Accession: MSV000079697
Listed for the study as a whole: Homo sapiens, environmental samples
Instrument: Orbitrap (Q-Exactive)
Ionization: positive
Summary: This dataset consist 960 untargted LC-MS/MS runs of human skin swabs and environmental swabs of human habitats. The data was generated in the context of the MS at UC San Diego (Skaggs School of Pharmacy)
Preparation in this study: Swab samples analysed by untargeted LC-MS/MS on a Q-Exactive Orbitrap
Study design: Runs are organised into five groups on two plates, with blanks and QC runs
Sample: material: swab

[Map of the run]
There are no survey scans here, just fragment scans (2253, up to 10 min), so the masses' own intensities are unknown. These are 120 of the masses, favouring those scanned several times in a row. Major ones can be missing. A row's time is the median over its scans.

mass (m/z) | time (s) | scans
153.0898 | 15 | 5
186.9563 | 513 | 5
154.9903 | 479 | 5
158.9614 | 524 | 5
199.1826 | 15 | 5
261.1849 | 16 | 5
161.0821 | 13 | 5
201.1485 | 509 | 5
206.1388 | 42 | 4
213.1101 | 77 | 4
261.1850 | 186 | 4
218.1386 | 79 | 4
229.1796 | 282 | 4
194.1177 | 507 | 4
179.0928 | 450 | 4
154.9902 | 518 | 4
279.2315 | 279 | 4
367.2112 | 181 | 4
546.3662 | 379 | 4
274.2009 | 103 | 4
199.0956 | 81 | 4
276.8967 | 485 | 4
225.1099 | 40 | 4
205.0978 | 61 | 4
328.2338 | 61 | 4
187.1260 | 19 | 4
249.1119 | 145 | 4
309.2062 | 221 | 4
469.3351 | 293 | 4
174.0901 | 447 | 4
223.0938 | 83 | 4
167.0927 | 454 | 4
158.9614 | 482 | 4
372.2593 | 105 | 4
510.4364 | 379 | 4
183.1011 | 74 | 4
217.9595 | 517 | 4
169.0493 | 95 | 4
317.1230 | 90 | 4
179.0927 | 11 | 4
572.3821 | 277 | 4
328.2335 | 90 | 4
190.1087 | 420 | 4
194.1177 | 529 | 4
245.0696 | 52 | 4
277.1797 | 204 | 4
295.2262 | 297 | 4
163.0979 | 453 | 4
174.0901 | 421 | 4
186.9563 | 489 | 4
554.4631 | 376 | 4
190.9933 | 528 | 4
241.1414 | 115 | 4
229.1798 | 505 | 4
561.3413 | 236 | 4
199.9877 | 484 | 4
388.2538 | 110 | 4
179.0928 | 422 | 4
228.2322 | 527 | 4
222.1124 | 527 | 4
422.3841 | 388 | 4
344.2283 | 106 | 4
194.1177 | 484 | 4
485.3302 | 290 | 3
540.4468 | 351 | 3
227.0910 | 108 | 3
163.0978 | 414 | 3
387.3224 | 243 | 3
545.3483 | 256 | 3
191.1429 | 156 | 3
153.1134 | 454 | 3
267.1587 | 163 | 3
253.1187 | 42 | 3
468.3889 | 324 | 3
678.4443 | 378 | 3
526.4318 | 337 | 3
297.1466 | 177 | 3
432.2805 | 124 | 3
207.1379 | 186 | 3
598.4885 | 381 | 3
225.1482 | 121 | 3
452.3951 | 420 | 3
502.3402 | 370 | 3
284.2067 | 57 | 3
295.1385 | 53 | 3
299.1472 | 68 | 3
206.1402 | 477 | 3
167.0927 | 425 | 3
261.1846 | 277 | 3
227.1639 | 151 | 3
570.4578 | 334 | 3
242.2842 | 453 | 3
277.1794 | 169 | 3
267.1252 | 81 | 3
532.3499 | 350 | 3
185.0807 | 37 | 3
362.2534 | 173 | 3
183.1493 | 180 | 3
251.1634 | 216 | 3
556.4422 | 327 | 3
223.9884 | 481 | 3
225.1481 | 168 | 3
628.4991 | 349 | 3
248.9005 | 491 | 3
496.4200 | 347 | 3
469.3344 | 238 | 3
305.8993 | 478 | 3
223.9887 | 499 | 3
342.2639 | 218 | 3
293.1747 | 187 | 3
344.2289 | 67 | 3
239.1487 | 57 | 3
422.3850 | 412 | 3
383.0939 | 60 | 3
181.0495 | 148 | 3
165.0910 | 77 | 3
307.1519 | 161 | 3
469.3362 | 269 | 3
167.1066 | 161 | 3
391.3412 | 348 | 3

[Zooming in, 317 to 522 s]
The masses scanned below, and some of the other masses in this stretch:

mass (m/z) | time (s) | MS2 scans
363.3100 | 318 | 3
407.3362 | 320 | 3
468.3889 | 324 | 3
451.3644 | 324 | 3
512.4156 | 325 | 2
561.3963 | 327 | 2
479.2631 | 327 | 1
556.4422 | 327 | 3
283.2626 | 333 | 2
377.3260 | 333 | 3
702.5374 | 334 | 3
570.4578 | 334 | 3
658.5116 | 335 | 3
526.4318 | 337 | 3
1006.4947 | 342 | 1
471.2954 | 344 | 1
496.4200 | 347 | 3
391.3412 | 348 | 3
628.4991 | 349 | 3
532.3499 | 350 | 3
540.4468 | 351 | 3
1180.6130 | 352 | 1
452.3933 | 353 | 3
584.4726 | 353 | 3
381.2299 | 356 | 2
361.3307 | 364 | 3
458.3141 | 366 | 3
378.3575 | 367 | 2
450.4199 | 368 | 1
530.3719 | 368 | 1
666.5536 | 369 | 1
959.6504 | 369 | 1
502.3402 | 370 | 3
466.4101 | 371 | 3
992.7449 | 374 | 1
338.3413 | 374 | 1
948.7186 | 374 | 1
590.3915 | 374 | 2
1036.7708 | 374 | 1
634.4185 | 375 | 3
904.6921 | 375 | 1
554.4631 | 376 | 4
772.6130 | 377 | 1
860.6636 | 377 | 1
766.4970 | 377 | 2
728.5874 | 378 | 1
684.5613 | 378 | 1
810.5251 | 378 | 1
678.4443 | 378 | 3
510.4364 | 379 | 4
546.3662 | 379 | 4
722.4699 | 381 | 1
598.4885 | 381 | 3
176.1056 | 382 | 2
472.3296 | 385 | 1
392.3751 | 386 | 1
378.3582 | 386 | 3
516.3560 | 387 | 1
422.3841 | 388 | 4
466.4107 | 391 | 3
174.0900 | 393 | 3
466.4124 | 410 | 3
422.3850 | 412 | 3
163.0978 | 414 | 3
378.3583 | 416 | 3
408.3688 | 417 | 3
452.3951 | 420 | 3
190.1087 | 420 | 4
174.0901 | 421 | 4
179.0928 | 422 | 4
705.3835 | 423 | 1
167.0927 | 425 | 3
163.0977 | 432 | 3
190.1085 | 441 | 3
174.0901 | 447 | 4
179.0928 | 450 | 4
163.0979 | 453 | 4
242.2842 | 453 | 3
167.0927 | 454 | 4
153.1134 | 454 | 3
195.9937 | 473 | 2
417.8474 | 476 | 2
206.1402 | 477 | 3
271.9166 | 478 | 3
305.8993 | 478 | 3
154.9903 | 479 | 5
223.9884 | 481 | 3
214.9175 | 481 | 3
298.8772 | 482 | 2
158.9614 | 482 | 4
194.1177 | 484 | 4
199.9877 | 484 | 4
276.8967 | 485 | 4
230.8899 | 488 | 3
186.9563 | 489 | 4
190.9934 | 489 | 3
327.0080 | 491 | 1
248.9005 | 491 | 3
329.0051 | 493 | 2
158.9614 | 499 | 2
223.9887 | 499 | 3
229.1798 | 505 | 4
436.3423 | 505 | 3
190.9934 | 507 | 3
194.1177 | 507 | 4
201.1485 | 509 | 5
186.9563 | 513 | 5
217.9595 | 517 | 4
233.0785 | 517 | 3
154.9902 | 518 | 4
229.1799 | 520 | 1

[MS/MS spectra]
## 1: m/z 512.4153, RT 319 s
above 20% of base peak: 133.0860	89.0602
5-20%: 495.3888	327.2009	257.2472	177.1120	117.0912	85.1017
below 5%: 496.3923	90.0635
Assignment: [M+NH4]+ of C26H54O8; probably Dodecylheptaglycol, CCCCCCCCCCCCOCCOCCOCCOCCOCCOCCOCCO or a near isomer. Estimated probability 0.70. Class: Organooxygen compounds.
Peaks: 85.1017 C6H13+; 89.0602 C4H9O2+; 117.0912 C6H13O2+; 133.0860 C6H13O3+; 177.1120 C8H17O4+; 257.2472 C16H33O2+; 327.2009 C14H31O8+; 495.3888 C26H55O8+

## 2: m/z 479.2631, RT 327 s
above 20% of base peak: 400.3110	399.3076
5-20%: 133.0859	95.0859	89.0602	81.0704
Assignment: [M+Na]+ of C21H44O8S; probably CCCCCCCCCCCCCOCCOCCOCCOCCOS(=O)(=O)O or a near isomer. Estimated probability 0.73.
Peaks: 81.0704 C6H9+; 89.0602 C4H9O2+; 95.0859 C7H11+; 133.0859 C6H13O3+; 399.3076 C21H44NaO5+

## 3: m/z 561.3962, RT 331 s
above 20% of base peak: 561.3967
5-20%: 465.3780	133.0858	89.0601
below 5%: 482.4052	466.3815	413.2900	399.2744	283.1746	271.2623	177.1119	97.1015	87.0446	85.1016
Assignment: Ion formula probably C28H58NaO9+. Estimated probability 0.56.
Peaks: 85.1016 C6H13+; 87.0446 C4H7O2+; 89.0601 C4H9O2+; 97.1015 C7H13+; 133.0858 C6H13O3+; 177.1119 C8H17O4+; 271.2623 C17H35O2+; 283.1746 C12H27O7+; 465.3780 C25H53O7+; 561.3967 precursor
Structure candidates for C28H58O9 [M+Na]+, most likely first: Octaethylene glycol monododecyl ether, CCCCCCCCCCCCOCCOCCOCCOCCOCCOCCOCCOCCO: 0.47; not listed: 0.53

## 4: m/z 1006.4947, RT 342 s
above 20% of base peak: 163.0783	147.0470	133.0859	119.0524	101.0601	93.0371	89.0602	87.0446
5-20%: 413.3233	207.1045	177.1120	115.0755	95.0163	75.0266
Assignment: Low-mass fragments fit 133.0859 C6H13O3+, 115.0755 C6H11O2+, 101.0601 C5H9O2+, 89.0602 C4H9O2+, 87.0446 C4H7O2+. Commonly read as 133.0859 (polyethylene glycol unit), 89.0602 (polyethylene glycol unit), though other structures fit.

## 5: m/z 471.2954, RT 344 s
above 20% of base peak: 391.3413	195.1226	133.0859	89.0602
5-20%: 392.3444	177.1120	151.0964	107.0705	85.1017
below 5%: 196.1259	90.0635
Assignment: [M+H]+ of C22H46O8S; a weak lead is CCCCCCCCCCCCCCOCCOCCOCCOCCOS(=O)(=O)O or something close to it. Estimated probability 0.53.
Peaks: 85.1017 C6H13+; 89.0602 C4H9O2+; 107.0705 C4H11O3+; 133.0859 C6H13O3+; 151.0964 C6H15O4+; 177.1120 C8H17O4+; 195.1226 C8H19O5+; 391.3413 C22H47O5+

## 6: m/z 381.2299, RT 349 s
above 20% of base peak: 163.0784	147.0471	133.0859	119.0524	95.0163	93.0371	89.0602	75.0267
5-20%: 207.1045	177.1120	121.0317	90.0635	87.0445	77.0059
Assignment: Ranked ion formulas (unconfirmed): C18H37O6S+ 0.78. The first would be C18H36O6S as [M+H]+. If C18H37O6S+: assigned ions: 207.1045 C9H19O3S+, 177.1120 C8H17O4+, 163.0784 C7H15O2S+, 147.0471 C6H11O2S+, 133.0859 C6H13O3+, 121.0317 C4H9O2S+, 119.0524 C5H11OS+, 95.0163 C2H7O2S+, 93.0371 C3H9OS+, 89.0602 C4H9O2+, 87.0445 C4H7O2+, 77.0059 C2H5OS+, 75.0267 C3H7S+.

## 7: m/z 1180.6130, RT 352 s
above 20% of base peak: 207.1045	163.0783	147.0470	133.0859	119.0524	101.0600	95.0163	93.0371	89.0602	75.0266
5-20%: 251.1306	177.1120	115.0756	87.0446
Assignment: Low-mass fragments fit 133.0859 C6H13O3+, 115.0756 C6H11O2+, 101.0600 C5H9O2+, 89.0602 C4H9O2+, 87.0446 C4H7O2+. Commonly read as 133.0859 (polyethylene glycol unit), 89.0602 (polyethylene glycol unit), though other structures fit.

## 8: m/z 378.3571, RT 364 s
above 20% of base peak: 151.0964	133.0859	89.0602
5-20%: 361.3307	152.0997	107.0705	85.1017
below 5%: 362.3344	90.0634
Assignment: [M+NH4]+ of C21H44O4; a weak lead is 2-[2-(2-pentadecoxyethoxy)ethoxy]ethanol, CCCCCCCCCCCCCCCOCCOCCOCCO or something close to it. Estimated probability 0.66. Class: Organooxygen compounds.
Peaks: 85.1017 C6H13+; 107.0705 C4H11O3+; 151.0964 C6H15O4+; 361.3307 C21H45O4+

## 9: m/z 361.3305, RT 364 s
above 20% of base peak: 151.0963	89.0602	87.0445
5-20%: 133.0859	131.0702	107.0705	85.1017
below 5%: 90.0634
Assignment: Elutes with scan 8, and the two masses fit one molecule, C21H44O4, as [M+NH4]+ there and [M+H]+ here. [M+H]+ of C21H44O4; a weak lead is 2-[2-(2-pentadecoxyethoxy)ethoxy]ethanol, CCCCCCCCCCCCCCCOCCOCCOCCO or something close to it. Estimated probability 0.54. Class: Organooxygen compounds.
Peaks: 85.1017 C6H13+; 87.0445 C4H7O2+; 107.0705 C4H11O3+; 131.0702 C6H11O3+; 151.0963 C6H15O4+

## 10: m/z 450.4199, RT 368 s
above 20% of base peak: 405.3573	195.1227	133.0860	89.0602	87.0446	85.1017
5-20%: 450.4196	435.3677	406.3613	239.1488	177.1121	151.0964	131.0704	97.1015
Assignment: Low-mass fragments fit 133.0860 C6H13O3+, 131.0704 C6H11O3+, 97.1015 C7H13+, 89.0602 C4H9O2+, 87.0446 C4H7O2+, 85.1017 C6H13+. Commonly read as 133.0860 (polyethylene glycol unit), 89.0602 (polyethylene glycol unit), though other structures fit.

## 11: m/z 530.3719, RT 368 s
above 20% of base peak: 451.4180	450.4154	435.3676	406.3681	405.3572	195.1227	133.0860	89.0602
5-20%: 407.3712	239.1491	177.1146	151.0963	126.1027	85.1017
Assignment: Neutral losses: SO3 to 450.4154. Low-mass fragments fit 133.0860 C6H13O3+, 126.1027 C6H12N3+, 89.0602 C4H9O2+, 85.1017 C6H13+. Commonly read as 133.0860 (polyethylene glycol unit), 89.0602 (polyethylene glycol unit), though other structures fit.

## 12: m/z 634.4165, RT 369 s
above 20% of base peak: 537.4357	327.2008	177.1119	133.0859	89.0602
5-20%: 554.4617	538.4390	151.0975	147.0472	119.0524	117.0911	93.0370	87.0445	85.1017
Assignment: C29H64NO11S+; most likely C29H60O11S as [M+NH4]+. No structure assigned. Estimated probability 0.86.
Peaks: 85.1017 C6H13+; 87.0445 C4H7O2+; 89.0602 C4H9O2+; 93.0370 C3H9OS+; 117.0911 C6H13O2+; 119.0524 C5H11OS+; 133.0859 C6H13O3+; 147.0472 C6H11O2S+; 151.0975 C6H15O4+; 177.1119 C8H17O4+; 327.2008 C14H31O8+; 537.4357 C29H61O8+
Structure candidates for C29H60O11S [M+NH4]+, most likely first: CCCCCCCCCCCCCCCOCCOCCOCCOCCOCCOCCOCCOS(=O)(=O)O (in silico): 0.15; not listed: 0.85

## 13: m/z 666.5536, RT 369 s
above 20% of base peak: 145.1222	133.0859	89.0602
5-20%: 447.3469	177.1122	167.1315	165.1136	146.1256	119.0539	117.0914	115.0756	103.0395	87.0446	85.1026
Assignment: Low-mass fragments fit 165.1136 C8H13N4+, 145.1222 C8H17O2+, 133.0859 C6H13O3+, 117.0914 C6H13O2+, 115.0756 C6H11O2+, 103.0395 C4H7O3+, 89.0602 C4H9O2+, 87.0446 C4H7O2+. Commonly read as 133.0859 (polyethylene glycol unit), 89.0602 (polyethylene glycol unit), though other structures fit.

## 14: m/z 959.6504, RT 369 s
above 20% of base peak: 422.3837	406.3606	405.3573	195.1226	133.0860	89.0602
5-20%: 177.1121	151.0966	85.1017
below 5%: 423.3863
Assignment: Low-mass fragments fit 133.0860 C6H13O3+, 89.0602 C4H9O2+, 85.1017 C6H13+. Commonly read as 133.0860 (polyethylene glycol unit), 89.0602 (polyethylene glycol unit), though other structures fit.

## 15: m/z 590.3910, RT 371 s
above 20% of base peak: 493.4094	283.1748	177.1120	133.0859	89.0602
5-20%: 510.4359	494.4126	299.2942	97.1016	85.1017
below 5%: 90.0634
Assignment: Ion formula probably C27H60NO10S+. Estimated probability 0.63.
Peaks: 85.1017 C6H13+; 89.0602 C4H9O2+; 97.1016 C7H13+; 133.0859 C6H13O3+; 177.1120 C8H17O4+; 283.1748 C12H27O7+; 299.2942 C19H39O2+; 493.4094 C27H57O7+
Structure candidates for C27H56O10S [M+NH4]+, most likely first: CCCCCCCCCCCCCCCOCCOCCOCCOCCOCCOCCOS(=O)(=O)O: 0.49; not listed: 0.51

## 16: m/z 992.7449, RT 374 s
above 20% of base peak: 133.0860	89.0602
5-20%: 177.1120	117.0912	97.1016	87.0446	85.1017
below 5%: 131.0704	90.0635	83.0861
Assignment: [M+NH4]+ of C50H102O17; a weak lead is CCCCCCCCCCCCCCCCCCOCCOCCOCCOCCOCCOCCOCCOCCOCCOCCOCCOCCOCCOCCOCCOCCO or something close to it. Estimated probability 0.53.
Peaks: 83.0861 C6H11+; 85.1017 C6H13+; 87.0446 C4H7O2+; 89.0602 C4H9O2+; 97.1016 C7H13+; 117.0912 C6H13O2+; 131.0704 C6H11O3+; 133.0860 C6H13O3+; 177.1120 C8H17O4+

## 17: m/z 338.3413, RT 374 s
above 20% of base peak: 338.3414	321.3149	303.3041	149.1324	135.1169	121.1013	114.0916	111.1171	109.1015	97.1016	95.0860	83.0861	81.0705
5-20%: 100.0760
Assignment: C22H44NO+; most likely C22H43NO as [M+H]+. No structure assigned. Estimated probability 0.98. Class: Fatty Acyls.
Peaks: 81.0705 C6H9+; 83.0861 C6H11+; 95.0860 C7H11+; 97.1016 C7H13+; 100.0760 C5H10NO+; 109.1015 C8H13+; 111.1171 C8H15+; 114.0916 C6H12NO+; 121.1013 C9H13+; 135.1169 C10H15+; 149.1324 C11H17+; 303.3041 C22H39+; 321.3149 C22H41O+; 338.3414 precursor

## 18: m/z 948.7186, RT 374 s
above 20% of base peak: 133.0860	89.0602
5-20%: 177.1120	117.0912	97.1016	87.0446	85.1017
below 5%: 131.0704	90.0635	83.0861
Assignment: C48H102NO16+; most likely C48H98O16 as [M+NH4]+. No structure assigned. Estimated probability 0.89.
Peaks: 83.0861 C6H11+; 85.1017 C6H13+; 87.0446 C4H7O2+; 89.0602 C4H9O2+; 97.1016 C7H13+; 117.0912 C6H13O2+; 131.0704 C6H11O3+; 133.0860 C6H13O3+; 177.1120 C8H17O4+
Structure candidates for C48H98O16 [M+NH4]+, most likely first: CCCCCCCCCCCCCCCCCCOCCOCCOCCOCCOCCOCCOCCOCCOCCOCCOCCOCCOCCOCCOCCO: 0.48; not listed: 0.52

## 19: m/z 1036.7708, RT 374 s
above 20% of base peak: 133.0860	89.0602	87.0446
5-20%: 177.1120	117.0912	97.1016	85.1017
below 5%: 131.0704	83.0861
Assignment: C52H110NO18+; most likely C52H106O18 as [M+NH4]+. No structure assigned. Estimated probability 0.84.
Peaks: 83.0861 C6H11+; 85.1017 C6H13+; 87.0446 C4H7O2+; 89.0602 C4H9O2+; 97.1016 C7H13+; 117.0912 C6H13O2+; 131.0704 C6H11O3+; 133.0860 C6H13O3+; 177.1120 C8H17O4+
Structure candidates for C52H106O18 [M+NH4]+, most likely first: CCCCCCCCCCCCCCCCCCOCCOCCOCCOCCOCCOCCOCCOCCOCCOCCOCCOCCOCCOCCOCCOCCOCCO: 0.48; not listed: 0.52

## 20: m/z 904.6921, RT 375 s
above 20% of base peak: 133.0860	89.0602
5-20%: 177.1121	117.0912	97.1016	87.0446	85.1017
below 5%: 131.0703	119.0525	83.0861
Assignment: C46H98NO15+; most likely C46H94O15 as [M+NH4]+. No structure assigned. Estimated probability 0.88. Class: Organooxygen compounds.
Peaks: 83.0861 C6H11+; 85.1017 C6H13+; 87.0446 C4H7O2+; 89.0602 C4H9O2+; 97.1016 C7H13+; 117.0912 C6H13O2+; 131.0703 C6H11O3+; 133.0860 C6H13O3+; 177.1121 C8H17O4+
Structure candidates for C46H94O15 [M+NH4]+, most likely first: CCCCCCCCCCCCCCCCCCOCCOCCOCCOCCOCCOCCOCCOCCOCCOCCOCCOCCOCCOCCO: 0.48; not listed: 0.52

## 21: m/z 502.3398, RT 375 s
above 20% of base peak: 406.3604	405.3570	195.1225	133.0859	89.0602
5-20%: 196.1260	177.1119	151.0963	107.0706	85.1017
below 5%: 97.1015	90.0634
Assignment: [M+NH4]+ of C23H48O8S; a weak lead is CCCCCCCCCCCCCCCOCCOCCOCCOCCOS(=O)(=O)O or something close to it. Estimated probability 0.65.
Peaks: 85.1017 C6H13+; 89.0602 C4H9O2+; 97.1015 C7H13+; 107.0706 C4H11O3+; 133.0859 C6H13O3+; 151.0963 C6H15O4+; 177.1119 C8H17O4+; 195.1225 C8H19O5+; 405.3570 C23H49O5+

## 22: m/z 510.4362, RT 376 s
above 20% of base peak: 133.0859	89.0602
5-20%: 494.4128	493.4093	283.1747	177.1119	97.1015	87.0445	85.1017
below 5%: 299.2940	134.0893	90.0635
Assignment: [M+NH4]+ of C27H56O7; a weak lead is CCCCCCCCCCCCCCCOCCOCCOCCOCCOCCOCCO or something close to it. Estimated probability 0.51.
Peaks: 85.1017 C6H13+; 87.0445 C4H7O2+; 97.1015 C7H13+; 283.1747 C12H27O7+; 493.4093 C27H57O7+

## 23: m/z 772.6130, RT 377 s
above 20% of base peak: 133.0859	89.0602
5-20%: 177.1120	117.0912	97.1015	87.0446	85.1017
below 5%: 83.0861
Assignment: [M+NH4]+ of C40H82O12; probably CCCCCCCCCCCCCCCCCCOCCOCCOCCOCCOCCOCCOCCOCCOCCOCCOCCO or a near isomer. Estimated probability 0.70. Class: Organooxygen compounds.
Peaks: 83.0861 C6H11+; 85.1017 C6H13+; 87.0446 C4H7O2+; 89.0602 C4H9O2+; 97.1015 C7H13+; 117.0912 C6H13O2+; 133.0859 C6H13O3+; 177.1120 C8H17O4+

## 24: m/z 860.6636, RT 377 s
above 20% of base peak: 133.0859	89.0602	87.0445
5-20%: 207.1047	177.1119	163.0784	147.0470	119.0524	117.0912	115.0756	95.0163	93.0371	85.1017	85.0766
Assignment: [M+NH4]+ of C44H90O14; a weak lead is CCCCCCCCCCCCCCCCCCOCCOCCOCCOCCOCCOCCOCCOCCOCCOCCOCCOCCOCCO or something close to it. Estimated probability 0.55. Class: Organooxygen compounds.
Peaks: 85.1017 C6H13+; 87.0445 C4H7O2+; 89.0602 C4H9O2+; 115.0756 C6H11O2+; 117.0912 C6H13O2+; 133.0859 C6H13O3+; 177.1119 C8H17O4+

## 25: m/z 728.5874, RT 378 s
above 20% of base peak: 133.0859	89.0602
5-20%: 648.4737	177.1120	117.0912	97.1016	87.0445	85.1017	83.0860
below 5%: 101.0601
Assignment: [M+NH4]+ of C38H78O11; a weak lead is CCCCCCCCCCCCCCCCCCOCCOCCOCCOCCOCCOCCOCCOCCOCCOCCO or something close to it. Estimated probability 0.53. Class: Organooxygen compounds.
Peaks: 83.0860 C6H11+; 85.1017 C6H13+; 87.0445 C4H7O2+; 97.1016 C7H13+; 101.0601 C5H9O2+; 117.0912 C6H13O2+

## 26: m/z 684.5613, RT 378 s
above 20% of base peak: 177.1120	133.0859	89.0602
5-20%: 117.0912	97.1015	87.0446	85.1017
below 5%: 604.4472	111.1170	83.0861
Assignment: [M+NH4]+ of C36H74O10; a weak lead is CCCCCCCCCCCCCCCCCCOCCOCCOCCOCCOCCOCCOCCOCCOCCO or something close to it. Estimated probability 0.53. Class: Organooxygen compounds.
Peaks: 83.0861 C6H11+; 85.1017 C6H13+; 87.0446 C4H7O2+; 97.1015 C7H13+; 111.1170 C8H15+; 117.0912 C6H13O2+

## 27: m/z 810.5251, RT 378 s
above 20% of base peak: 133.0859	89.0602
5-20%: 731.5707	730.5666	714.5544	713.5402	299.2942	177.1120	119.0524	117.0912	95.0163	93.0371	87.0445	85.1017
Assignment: Low-mass fragments fit 133.0859 C6H13O3+, 117.0912 C6H13O2+, 89.0602 C4H9O2+, 87.0445 C4H7O2+, 85.1017 C6H13+. Commonly read as 133.0859 (polyethylene glycol unit), 89.0602 (polyethylene glycol unit), though other structures fit.

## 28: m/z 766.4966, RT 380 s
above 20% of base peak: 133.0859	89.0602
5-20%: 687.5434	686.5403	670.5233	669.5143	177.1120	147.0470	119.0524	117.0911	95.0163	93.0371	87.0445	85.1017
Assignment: Neutral losses: SO3 to 686.5403. Low-mass fragments fit 133.0859 C6H13O3+, 117.0911 C6H13O2+, 89.0602 C4H9O2+, 87.0445 C4H7O2+, 85.1017 C6H13+. Commonly read as 133.0859 (polyethylene glycol unit), 89.0602 (polyethylene glycol unit), though other structures fit.

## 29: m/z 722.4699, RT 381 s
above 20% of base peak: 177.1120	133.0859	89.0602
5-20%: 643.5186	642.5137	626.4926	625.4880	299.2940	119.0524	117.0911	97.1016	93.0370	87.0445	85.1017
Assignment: Neutral losses: SO3 to 642.5137. Low-mass fragments fit 133.0859 C6H13O3+, 117.0911 C6H13O2+, 97.1016 C7H13+, 89.0602 C4H9O2+, 87.0445 C4H7O2+, 85.1017 C6H13+. Commonly read as 133.0859 (polyethylene glycol unit), 89.0602 (polyethylene glycol unit), though other structures fit.

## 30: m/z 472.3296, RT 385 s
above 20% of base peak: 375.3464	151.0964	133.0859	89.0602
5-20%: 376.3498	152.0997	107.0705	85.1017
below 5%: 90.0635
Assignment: [M+NH4]+ of C22H46O7S; a weak lead is 2-[2-(2-hexadecoxyethoxy)ethoxy]ethyl hydrogen sulfate, CCCCCCCCCCCCCCCCOCCOCCOCCOS(=O)(=O)O or something close to it. Estimated probability 0.65. Class: Organic sulfuric acids and derivatives.
Peaks: 85.1017 C6H13+; 89.0602 C4H9O2+; 107.0705 C4H11O3+; 133.0859 C6H13O3+; 151.0964 C6H15O4+; 375.3464 C22H47O4+

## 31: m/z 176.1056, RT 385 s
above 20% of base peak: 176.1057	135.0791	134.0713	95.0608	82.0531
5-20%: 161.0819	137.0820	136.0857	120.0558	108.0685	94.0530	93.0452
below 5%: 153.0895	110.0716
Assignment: Low-mass fragments fit 134.0713 C7H8N3+, 120.0558 C6H6N3+.

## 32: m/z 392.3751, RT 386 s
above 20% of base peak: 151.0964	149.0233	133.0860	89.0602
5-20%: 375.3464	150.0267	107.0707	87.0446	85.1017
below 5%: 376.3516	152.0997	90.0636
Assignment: Ion formula probably C22H50NO4+. Estimated probability 0.70.
Peaks: 85.1017 C6H13+; 87.0446 C4H7O2+; 107.0707 C4H11O3+; 151.0964 C6H15O4+; 375.3464 C22H47O4+
Structure candidates for C22H46O4 [M+NH4]+, most likely first: 2-[2-(2-hexadecoxyethoxy)ethoxy]ethanol, CCCCCCCCCCCCCCCCOCCOCCOCCO: 0.41; not listed: 0.59

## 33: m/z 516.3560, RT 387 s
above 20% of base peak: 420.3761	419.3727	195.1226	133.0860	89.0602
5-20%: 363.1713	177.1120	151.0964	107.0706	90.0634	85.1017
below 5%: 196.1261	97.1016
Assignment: [M+NH4]+ of C24H50O8S; a weak lead is CCCCCCCCCCCCCCCCOCCOCCOCCOCCOS(=O)(=O)O or something close to it. Estimated probability 0.61. Class: Organic sulfuric acids and derivatives.
Peaks: 85.1017 C6H13+; 89.0602 C4H9O2+; 97.1016 C7H13+; 107.0706 C4H11O3+; 133.0860 C6H13O3+; 151.0964 C6H15O4+; 177.1120 C8H17O4+; 195.1226 C8H19O5+; 419.3727 C24H51O5+

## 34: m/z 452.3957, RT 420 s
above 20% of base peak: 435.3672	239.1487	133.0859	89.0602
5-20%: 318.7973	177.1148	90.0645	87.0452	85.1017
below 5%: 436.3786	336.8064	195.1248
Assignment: [M+NH4]+ of C24H50O6; a weak lead is CCCCCCCCCCCCCCOCCOCCOCCOCCOCCO or something close to it. Estimated probability 0.54. Class: Organooxygen compounds.
Peaks: 85.1017 C6H13+; 239.1487 C10H23O6+; 435.3672 C24H51O6+

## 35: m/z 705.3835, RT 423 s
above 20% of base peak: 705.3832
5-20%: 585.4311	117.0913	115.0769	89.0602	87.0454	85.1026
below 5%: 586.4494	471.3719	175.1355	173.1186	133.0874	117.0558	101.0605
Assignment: Low-mass fragments fit 117.0913 C6H13O2+, 89.0602 C4H9O2+. Commonly read as 89.0602 (polyethylene glycol unit), though other structures fit.

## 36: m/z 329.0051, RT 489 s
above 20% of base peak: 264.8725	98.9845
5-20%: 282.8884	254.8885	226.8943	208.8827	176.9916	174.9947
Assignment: Likely inorganic or metal-containing ion. Estimated probability 0.80.

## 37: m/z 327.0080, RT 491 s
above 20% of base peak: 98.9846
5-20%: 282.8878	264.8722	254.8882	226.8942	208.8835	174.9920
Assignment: Ion formula probably C9H19Cl3O4P+. This spectrum alone may not be enough to confirm it.

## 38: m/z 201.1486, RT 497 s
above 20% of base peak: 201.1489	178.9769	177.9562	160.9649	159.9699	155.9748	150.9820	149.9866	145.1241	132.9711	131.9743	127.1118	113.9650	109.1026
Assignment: Ion formula probably C11H21O3+. Much of the strong signal is not assigned to this ion.

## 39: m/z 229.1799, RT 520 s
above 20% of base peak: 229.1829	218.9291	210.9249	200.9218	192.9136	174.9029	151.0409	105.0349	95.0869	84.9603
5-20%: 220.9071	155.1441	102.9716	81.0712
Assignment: Ion formula probably C13H25O3+. This spectrum alone may not be enough to confirm it. Much of the strong signal is not assigned to this ion.

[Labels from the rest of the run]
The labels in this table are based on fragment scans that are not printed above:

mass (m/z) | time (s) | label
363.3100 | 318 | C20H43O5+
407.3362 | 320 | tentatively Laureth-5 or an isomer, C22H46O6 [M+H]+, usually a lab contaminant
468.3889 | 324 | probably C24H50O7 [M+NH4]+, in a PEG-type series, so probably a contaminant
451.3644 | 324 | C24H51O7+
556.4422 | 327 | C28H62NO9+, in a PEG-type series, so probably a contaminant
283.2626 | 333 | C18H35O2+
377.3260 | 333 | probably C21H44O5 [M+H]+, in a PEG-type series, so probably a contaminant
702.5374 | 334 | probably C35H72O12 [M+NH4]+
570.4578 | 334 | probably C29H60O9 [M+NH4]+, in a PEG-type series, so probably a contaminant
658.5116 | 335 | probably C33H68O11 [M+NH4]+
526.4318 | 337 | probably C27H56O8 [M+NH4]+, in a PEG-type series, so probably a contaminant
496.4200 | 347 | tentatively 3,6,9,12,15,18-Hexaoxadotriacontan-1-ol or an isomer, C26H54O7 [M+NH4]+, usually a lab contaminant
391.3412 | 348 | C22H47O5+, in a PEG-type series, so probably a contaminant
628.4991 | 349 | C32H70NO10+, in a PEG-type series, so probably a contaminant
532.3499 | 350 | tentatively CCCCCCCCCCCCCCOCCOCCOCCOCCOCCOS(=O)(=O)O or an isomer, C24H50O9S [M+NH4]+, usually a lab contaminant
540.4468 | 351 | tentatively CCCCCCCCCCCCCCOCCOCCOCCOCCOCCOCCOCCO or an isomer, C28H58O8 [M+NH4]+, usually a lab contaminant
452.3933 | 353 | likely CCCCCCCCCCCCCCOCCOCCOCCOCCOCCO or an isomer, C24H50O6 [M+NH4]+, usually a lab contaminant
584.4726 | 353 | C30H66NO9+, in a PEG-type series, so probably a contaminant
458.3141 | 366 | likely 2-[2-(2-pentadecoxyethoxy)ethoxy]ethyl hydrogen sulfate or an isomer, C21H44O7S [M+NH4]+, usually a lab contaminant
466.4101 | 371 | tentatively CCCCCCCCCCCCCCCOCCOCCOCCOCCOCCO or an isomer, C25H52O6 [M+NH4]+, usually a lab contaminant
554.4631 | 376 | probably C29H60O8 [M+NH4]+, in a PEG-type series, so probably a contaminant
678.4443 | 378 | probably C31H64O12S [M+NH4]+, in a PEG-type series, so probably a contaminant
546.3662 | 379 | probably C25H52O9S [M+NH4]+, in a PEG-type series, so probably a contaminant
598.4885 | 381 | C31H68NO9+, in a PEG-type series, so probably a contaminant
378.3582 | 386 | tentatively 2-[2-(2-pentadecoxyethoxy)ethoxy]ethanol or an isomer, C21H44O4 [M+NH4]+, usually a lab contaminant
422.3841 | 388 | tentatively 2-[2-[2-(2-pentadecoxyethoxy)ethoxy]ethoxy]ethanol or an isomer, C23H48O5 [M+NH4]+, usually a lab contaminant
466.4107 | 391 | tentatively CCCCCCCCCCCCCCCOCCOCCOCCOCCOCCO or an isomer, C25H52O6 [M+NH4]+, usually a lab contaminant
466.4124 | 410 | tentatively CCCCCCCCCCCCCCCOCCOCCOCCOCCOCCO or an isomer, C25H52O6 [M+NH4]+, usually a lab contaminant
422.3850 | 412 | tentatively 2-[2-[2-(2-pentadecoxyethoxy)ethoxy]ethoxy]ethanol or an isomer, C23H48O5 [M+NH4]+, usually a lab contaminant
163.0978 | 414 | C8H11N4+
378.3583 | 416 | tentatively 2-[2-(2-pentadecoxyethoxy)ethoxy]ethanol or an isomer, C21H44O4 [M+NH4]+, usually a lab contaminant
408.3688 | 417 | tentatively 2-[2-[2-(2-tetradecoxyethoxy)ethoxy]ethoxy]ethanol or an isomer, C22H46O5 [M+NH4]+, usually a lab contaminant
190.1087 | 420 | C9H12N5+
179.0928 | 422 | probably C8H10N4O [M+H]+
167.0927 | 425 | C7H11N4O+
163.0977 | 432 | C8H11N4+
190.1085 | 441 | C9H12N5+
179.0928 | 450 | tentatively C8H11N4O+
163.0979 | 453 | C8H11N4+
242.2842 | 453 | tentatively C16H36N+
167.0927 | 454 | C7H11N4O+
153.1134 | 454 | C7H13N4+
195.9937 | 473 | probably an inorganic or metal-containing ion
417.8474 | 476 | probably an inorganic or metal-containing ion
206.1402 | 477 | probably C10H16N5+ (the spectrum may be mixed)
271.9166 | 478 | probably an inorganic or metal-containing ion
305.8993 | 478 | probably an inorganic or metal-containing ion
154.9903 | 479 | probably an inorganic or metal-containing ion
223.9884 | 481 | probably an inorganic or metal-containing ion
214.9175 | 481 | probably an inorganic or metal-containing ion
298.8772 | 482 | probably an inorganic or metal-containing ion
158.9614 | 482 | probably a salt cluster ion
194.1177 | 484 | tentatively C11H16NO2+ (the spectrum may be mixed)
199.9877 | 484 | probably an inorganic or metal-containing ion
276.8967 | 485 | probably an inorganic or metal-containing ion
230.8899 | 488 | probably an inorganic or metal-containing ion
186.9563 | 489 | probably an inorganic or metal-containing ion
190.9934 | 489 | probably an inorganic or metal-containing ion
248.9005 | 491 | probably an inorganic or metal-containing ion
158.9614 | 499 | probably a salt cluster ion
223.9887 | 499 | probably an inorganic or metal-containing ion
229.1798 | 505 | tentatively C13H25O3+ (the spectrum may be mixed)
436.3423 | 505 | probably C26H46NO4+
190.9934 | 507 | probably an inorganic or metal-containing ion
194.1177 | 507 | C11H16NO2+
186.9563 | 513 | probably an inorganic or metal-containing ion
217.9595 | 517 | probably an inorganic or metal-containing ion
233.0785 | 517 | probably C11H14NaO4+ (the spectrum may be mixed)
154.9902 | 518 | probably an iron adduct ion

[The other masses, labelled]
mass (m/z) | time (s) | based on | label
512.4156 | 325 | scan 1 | likely Dodecylheptaglycol or an isomer, C26H54O8 [M+NH4]+, usually a lab contaminant
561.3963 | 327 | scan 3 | tentatively C28H58NaO9+
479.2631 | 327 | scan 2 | likely CCCCCCCCCCCCCOCCOCCOCCOCCOS(=O)(=O)O or an isomer, C21H44O8S [M+Na]+, usually a lab contaminant
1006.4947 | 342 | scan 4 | unknown
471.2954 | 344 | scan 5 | tentatively CCCCCCCCCCCCCCOCCOCCOCCOCCOS(=O)(=O)O or an isomer, C22H46O8S [M+H]+, usually a lab contaminant
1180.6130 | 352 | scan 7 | unknown
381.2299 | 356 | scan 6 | unknown
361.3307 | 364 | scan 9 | tentatively 2-[2-(2-pentadecoxyethoxy)ethoxy]ethanol or an isomer, C21H44O4 [M+H]+, usually a lab contaminant
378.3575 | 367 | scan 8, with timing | probably [M+NH4]+ of the molecule that gives 361.3307 (tentatively 2-[2-(2-pentadecoxyethoxy)ethoxy]ethanol or an isomer), usually a lab contaminant
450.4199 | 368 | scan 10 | unknown
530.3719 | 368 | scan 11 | unknown
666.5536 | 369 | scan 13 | unknown
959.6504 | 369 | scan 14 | unknown
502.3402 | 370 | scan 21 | tentatively CCCCCCCCCCCCCCCOCCOCCOCCOCCOS(=O)(=O)O or an isomer, C23H48O8S [M+NH4]+, usually a lab contaminant
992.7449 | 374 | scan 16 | tentatively CCCCCCCCCCCCCCCCCCOCCOCCOCCOCCOCCOCCOCCOCCOCCOCCOCCOCCOCCOCCOCCOCCO or an isomer, C50H102O17 [M+NH4]+, usually a lab contaminant
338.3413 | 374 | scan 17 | probably C22H43NO [M+H]+
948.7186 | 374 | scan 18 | probably C48H98O16 [M+NH4]+, in a PEG-type series, so probably a contaminant
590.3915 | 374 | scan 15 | tentatively C27H60NO10S+, in a PEG-type series, so probably a contaminant
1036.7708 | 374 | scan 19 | probably C52H106O18 [M+NH4]+, in a PEG-type series, so probably a contaminant
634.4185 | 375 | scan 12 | probably C29H60O11S [M+NH4]+, in a PEG-type series, so probably a contaminant
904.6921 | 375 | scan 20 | probably C46H94O15 [M+NH4]+, in a PEG-type series, so probably a contaminant
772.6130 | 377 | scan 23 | likely CCCCCCCCCCCCCCCCCCOCCOCCOCCOCCOCCOCCOCCOCCOCCOCCOCCO or an isomer, C40H82O12 [M+NH4]+, usually a lab contaminant
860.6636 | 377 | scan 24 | tentatively CCCCCCCCCCCCCCCCCCOCCOCCOCCOCCOCCOCCOCCOCCOCCOCCOCCOCCOCCO or an isomer, C44H90O14 [M+NH4]+, usually a lab contaminant
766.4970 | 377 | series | likely a PEG-type polymer or detergent, one of a series 44.026 Da apart in neutral mass
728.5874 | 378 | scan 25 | tentatively CCCCCCCCCCCCCCCCCCOCCOCCOCCOCCOCCOCCOCCOCCOCCOCCO or an isomer, C38H78O11 [M+NH4]+, usually a lab contaminant
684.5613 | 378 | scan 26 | tentatively CCCCCCCCCCCCCCCCCCOCCOCCOCCOCCOCCOCCOCCOCCOCCO or an isomer, C36H74O10 [M+NH4]+, usually a lab contaminant
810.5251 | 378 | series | likely a PEG-type polymer or detergent, one of a series 44.026 Da apart in neutral mass
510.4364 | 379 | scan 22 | tentatively CCCCCCCCCCCCCCCOCCOCCOCCOCCOCCOCCO or an isomer, C27H56O7 [M+NH4]+, usually a lab contaminant
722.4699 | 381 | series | likely a PEG-type polymer or detergent, one of a series 44.026 Da apart in neutral mass
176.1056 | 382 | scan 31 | unknown
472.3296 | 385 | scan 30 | tentatively 2-[2-(2-hexadecoxyethoxy)ethoxy]ethyl hydrogen sulfate or an isomer, C22H46O7S [M+NH4]+, usually a lab contaminant
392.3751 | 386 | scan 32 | tentatively C22H50NO4+, in a PEG-type series, so probably a contaminant
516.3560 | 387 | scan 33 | tentatively CCCCCCCCCCCCCCCCOCCOCCOCCOCCOS(=O)(=O)O or an isomer, C24H50O8S [M+NH4]+, usually a lab contaminant
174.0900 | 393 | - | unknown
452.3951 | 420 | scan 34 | tentatively CCCCCCCCCCCCCCOCCOCCOCCOCCOCCO or an isomer, C24H50O6 [M+NH4]+, usually a lab contaminant
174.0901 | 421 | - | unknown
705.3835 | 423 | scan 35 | unknown
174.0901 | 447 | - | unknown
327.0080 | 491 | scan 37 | tentatively C9H19Cl3O4P+
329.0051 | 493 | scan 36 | probably an inorganic or metal-containing ion
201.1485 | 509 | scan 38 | tentatively C11H21O3+ (the spectrum may be mixed)
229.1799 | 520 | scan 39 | tentatively C13H25O3+ (the spectrum may be mixed)

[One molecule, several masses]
- At 364 s, 2 masses probably come from one molecule, tentatively 2-[2-(2-pentadecoxyethoxy)ethoxy]ethanol or an isomer (C21H44O4), usually a lab contaminant: 361.3307 [M+H]+ and 378.3575 [M+NH4]+.